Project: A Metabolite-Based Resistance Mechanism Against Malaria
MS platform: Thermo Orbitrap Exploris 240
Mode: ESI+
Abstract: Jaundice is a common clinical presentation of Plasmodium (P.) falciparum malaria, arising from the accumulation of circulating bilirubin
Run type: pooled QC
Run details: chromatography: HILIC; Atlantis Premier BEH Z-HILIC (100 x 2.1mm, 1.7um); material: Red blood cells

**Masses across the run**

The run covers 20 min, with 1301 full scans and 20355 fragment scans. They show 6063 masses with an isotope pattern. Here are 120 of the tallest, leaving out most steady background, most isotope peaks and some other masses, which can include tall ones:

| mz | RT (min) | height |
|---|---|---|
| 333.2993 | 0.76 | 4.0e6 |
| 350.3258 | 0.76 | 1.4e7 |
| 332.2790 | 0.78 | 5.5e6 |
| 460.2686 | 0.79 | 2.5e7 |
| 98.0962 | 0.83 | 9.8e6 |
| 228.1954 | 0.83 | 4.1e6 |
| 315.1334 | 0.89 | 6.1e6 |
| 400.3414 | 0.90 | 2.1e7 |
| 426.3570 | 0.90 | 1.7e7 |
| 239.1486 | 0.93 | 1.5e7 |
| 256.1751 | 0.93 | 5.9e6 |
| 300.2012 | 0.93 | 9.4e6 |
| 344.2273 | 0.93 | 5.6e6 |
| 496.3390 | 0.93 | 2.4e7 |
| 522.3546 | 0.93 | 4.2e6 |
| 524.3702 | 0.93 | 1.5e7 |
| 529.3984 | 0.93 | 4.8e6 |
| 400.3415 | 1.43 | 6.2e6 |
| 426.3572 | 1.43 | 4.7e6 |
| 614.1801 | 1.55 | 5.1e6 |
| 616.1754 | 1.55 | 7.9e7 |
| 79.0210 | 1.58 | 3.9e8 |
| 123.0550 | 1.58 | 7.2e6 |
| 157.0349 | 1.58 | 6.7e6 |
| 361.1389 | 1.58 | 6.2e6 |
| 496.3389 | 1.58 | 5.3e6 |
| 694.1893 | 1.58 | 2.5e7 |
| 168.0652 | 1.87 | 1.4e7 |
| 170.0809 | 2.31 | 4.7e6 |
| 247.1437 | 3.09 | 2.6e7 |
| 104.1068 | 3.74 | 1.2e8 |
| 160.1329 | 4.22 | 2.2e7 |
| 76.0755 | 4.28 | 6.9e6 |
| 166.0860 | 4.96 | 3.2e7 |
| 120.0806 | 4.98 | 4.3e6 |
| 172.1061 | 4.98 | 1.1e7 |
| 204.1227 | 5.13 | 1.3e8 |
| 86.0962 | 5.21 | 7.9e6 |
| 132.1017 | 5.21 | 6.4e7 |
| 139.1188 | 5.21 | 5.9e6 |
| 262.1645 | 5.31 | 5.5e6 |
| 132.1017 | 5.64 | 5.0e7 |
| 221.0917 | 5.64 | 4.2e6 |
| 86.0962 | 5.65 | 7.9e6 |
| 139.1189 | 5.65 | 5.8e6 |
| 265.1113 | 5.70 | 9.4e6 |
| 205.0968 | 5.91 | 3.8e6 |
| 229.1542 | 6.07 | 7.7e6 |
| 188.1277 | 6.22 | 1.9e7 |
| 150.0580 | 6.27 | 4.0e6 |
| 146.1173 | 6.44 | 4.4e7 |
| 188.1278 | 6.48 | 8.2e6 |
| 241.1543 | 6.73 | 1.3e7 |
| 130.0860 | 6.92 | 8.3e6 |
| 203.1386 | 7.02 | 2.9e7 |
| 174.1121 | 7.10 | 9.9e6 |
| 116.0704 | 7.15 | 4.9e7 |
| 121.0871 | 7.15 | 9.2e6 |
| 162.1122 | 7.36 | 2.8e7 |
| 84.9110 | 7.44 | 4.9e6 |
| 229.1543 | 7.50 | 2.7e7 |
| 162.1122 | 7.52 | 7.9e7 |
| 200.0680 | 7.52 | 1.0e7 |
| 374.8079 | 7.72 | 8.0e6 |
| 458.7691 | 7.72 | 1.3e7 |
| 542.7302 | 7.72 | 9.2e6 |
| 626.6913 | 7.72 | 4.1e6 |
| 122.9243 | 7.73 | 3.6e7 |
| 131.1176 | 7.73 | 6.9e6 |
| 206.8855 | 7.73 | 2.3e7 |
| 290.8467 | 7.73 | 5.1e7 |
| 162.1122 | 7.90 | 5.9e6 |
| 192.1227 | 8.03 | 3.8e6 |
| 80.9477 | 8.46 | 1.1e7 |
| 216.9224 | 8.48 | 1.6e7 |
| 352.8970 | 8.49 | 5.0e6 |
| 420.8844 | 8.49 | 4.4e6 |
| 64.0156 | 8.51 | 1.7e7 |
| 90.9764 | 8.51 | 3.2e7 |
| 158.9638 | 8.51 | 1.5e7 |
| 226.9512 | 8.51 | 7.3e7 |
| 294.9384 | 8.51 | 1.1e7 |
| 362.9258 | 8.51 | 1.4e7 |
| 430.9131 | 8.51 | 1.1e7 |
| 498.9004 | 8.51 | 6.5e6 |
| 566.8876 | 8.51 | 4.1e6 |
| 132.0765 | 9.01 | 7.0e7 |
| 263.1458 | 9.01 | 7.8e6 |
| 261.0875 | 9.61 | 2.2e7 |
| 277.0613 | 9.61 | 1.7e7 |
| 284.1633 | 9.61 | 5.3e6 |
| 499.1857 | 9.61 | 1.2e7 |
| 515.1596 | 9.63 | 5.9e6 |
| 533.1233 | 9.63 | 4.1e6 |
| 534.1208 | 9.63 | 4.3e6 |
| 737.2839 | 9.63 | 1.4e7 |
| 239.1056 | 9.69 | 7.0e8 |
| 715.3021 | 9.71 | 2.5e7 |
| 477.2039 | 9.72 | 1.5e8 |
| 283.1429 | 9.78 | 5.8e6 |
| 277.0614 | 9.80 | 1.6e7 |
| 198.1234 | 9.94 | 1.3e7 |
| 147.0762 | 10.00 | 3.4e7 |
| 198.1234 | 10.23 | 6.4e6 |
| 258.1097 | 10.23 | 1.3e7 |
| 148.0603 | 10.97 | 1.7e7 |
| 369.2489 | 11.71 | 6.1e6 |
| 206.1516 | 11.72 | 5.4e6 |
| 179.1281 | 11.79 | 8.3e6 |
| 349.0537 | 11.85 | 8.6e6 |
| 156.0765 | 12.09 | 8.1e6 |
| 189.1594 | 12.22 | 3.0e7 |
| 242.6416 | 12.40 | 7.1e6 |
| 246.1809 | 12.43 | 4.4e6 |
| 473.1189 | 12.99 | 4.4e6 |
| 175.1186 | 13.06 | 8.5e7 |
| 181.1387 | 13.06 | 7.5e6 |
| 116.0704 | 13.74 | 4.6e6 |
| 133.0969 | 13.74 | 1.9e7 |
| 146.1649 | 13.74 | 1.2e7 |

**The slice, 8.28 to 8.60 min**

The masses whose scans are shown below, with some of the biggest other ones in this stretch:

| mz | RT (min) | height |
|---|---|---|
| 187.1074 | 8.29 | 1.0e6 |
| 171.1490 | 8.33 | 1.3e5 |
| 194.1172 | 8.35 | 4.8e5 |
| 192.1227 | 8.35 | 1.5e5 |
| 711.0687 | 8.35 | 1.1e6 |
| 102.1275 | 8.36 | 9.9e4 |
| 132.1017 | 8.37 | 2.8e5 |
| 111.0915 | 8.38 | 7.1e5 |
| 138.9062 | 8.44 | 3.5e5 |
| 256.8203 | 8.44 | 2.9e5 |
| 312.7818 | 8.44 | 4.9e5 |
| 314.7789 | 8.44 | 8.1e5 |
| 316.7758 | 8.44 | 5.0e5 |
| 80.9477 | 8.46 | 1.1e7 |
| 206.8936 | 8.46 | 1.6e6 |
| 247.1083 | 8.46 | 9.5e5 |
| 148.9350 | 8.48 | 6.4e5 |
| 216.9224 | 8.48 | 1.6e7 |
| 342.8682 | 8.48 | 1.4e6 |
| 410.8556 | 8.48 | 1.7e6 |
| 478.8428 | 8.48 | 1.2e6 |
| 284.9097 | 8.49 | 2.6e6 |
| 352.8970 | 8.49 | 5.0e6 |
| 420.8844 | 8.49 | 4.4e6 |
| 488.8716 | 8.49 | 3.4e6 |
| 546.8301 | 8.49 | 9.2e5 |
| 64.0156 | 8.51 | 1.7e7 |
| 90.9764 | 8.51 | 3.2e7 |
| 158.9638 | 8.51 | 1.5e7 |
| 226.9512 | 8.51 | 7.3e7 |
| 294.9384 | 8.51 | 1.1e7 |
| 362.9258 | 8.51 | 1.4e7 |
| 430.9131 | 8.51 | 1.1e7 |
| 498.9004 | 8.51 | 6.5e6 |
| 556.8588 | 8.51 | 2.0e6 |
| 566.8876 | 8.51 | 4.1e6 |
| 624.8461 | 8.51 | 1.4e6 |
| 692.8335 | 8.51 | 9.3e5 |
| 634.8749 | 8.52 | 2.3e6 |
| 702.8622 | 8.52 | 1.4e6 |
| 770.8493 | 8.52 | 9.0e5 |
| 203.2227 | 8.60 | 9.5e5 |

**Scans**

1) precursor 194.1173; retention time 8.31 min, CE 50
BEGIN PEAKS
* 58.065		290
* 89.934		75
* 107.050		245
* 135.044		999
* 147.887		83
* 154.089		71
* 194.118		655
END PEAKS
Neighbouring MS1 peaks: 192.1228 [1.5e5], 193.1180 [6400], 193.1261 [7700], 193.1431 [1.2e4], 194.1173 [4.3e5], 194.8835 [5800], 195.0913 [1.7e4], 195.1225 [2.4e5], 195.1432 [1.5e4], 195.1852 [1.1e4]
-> Neutral losses: C3H9N to 135.044.

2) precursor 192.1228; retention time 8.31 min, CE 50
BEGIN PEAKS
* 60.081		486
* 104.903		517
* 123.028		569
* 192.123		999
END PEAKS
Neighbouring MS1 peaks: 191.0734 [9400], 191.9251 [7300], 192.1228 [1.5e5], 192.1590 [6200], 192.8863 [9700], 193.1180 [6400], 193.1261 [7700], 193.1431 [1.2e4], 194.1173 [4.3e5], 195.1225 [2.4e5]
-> Ion formula C8H18NO4+; adduct and structure open. A better scan would help confirm this.

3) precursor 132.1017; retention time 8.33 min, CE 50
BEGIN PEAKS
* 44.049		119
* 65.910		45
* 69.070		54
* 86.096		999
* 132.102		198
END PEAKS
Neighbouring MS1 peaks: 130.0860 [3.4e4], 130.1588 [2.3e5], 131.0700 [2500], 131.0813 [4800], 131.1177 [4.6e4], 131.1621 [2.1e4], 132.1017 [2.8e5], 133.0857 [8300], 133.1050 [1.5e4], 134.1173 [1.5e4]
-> Likely Leucine, CC(C)CC(N)C(=O)O or a close isomer (C6H13NO2, [M+H]+). (p = 0.82).
Peak formulas, by exact mass: m/z 44.049 C2H6N+ (loss of C4H8O2); m/z 69.070 C5H9+ (loss of CH5NO2); m/z 86.096 C5H12N+ (loss of CH2O2); m/z 132.102 precursor

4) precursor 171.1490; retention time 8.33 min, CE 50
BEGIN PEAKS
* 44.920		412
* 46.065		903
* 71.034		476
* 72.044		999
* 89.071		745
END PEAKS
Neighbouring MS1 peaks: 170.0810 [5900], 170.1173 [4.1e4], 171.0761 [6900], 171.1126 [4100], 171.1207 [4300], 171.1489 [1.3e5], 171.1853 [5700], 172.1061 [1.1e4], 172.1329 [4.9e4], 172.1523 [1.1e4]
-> Likely formula C9H18N2O ([M+H]+, ion C9H19N2O+). (p = 0.81).
Peak formulas, by exact mass: m/z 46.065 C2H8N+; m/z 72.044 C3H6NO+ (loss of C6H13N); m/z 89.071 C3H9N2O+ (loss of C6H10)
Candidates for C9H18N2O [M+H]+, with the chance of each: 0.15 3-Cyclohexyl-1,1-dimethylurea, CN(C)C(=O)NC1CCCCC1; 0.85 not listed

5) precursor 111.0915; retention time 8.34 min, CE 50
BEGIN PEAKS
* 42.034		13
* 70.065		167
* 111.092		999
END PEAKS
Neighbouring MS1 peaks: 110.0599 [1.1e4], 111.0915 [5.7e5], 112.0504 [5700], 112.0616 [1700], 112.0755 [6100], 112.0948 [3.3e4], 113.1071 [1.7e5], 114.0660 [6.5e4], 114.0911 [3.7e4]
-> Ion formula C6H11N2+; adduct and structure open. A better scan would help confirm this. (p = 0.97).
Peak formulas, by exact mass: m/z 42.034 C2H4N+ (loss of C4H7N); m/z 70.065 C4H8N+ (loss of C2H3N); m/z 111.092 precursor

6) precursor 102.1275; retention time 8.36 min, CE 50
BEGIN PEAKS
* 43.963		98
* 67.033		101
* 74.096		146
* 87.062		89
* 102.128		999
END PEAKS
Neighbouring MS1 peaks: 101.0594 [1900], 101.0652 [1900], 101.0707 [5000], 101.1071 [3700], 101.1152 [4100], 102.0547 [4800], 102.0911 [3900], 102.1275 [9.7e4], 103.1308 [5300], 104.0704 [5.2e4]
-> [M+H]+ of C6H15N; best candidate, uncertain: Triethylamine, CCN(CC)CC.

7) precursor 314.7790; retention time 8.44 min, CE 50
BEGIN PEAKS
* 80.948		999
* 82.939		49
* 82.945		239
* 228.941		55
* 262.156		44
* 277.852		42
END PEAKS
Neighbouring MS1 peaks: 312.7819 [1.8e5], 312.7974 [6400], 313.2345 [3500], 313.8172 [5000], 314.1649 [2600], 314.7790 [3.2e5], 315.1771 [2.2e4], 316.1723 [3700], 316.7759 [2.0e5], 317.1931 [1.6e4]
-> Likely inorganic or metal-containing ion. A better scan would help confirm this. (p = 0.78)

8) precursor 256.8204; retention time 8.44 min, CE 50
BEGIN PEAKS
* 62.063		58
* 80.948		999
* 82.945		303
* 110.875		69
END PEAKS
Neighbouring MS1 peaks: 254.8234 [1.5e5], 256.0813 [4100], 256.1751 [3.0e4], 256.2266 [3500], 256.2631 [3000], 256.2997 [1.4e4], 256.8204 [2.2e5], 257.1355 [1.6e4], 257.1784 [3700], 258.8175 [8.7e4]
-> Likely inorganic or metal-containing ion. (p = 0.65)

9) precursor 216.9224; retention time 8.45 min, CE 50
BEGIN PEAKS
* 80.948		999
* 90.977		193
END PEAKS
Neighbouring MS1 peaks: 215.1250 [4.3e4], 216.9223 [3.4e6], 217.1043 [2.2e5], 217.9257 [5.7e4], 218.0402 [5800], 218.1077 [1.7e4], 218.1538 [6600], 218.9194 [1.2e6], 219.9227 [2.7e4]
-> Probably not a sample metabolite as such: salt cluster ion, C2O2ClF3Na3+. (p = 0.97)

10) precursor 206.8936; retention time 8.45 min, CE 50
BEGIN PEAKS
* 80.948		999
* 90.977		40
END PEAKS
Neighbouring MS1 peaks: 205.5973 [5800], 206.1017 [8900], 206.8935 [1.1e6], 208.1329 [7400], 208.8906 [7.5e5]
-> Probably not a sample metabolite as such: salt cluster ion, CHO2Cl2Na4+. (p = 0.97)

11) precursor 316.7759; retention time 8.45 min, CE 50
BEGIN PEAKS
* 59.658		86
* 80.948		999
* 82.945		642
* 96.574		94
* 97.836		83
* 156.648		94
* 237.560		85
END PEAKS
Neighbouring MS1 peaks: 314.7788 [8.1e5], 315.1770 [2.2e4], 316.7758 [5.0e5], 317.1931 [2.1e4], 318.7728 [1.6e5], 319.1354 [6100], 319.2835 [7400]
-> Likely inorganic or metal-containing ion. (p = 0.80)

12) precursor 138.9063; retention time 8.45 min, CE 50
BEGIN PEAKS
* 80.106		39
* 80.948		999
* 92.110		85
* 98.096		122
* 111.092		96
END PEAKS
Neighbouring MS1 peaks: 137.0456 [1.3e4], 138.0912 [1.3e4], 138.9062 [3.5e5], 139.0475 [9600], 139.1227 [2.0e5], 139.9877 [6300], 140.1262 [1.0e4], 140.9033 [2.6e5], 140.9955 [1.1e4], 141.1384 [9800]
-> No annotation.

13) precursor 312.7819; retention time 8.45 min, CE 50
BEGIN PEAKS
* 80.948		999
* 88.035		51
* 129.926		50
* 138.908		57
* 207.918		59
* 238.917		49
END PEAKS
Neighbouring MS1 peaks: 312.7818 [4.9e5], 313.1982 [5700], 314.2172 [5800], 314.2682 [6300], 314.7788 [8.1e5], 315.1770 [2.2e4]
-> Likely inorganic or metal-containing ion. (p = 0.65)

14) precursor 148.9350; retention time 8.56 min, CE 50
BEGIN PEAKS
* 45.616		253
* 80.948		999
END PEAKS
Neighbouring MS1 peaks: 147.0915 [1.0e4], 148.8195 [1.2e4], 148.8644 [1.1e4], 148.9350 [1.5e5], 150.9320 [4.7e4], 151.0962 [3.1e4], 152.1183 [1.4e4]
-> Probably not a sample metabolite as such: salt cluster ion, CHO2ClNa3+. A better scan would help confirm this. (p = 0.95)

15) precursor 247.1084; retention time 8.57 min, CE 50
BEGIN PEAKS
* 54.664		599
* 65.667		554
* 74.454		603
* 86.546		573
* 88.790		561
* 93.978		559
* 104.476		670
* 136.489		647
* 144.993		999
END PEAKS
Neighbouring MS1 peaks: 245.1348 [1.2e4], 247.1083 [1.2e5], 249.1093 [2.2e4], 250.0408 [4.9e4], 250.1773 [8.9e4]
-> Ion formula C8H20N2NaO3S+; adduct and structure open. Another ion of the same compound would help confirm this. Some main peaks are unassigned, so the spectrum may be mixed.

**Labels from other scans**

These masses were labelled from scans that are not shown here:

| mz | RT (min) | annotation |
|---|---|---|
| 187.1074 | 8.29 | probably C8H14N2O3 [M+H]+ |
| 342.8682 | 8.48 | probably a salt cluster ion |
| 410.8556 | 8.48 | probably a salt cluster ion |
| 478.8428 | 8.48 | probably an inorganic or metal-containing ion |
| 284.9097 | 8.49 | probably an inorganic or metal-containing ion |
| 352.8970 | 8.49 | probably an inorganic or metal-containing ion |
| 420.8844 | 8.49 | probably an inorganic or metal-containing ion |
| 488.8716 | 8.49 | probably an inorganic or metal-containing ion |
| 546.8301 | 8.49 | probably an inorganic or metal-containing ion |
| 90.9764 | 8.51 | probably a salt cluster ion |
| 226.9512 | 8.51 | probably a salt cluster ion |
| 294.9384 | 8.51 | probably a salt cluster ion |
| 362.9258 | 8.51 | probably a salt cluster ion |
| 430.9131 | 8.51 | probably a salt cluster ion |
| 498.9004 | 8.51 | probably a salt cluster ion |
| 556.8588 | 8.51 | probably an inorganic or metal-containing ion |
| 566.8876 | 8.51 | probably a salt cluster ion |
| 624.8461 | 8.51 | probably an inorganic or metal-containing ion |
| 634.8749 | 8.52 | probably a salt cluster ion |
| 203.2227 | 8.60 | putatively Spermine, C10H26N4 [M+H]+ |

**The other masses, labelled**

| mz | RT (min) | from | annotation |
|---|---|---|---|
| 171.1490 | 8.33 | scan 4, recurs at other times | probably C9H18N2O [M+H]+ (perhaps background, or a peak's tail) |
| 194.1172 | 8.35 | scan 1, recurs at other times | no label (perhaps background, or a peak's tail) |
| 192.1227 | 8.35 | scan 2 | probably C8H18NO4+ |
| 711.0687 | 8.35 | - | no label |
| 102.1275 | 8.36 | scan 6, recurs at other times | tentatively Triethylamine, C6H15N [M+H]+, usually a lab contaminant (perhaps background, or a peak's tail) |
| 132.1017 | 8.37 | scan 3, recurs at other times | likely Leucine or an isomer, C6H13NO2 [M+H]+ (perhaps background, or a peak's tail) |
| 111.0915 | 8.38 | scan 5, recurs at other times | probably C6H11N2+ (perhaps background, or a peak's tail) |
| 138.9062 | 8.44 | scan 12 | no label |
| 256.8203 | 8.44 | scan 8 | probably an inorganic or metal-containing ion |
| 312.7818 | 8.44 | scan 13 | probably an inorganic or metal-containing ion |
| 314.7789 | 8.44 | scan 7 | probably an inorganic or metal-containing ion |
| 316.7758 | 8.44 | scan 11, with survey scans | probably an isotope peak of 314.7789 |
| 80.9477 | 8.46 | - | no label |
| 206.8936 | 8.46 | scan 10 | probably a salt cluster ion |
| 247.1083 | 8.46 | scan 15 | probably C8H20N2NaO3S+ (the spectrum may be mixed) |
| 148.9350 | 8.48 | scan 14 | probably a salt cluster ion |
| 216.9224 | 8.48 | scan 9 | probably a salt cluster ion |
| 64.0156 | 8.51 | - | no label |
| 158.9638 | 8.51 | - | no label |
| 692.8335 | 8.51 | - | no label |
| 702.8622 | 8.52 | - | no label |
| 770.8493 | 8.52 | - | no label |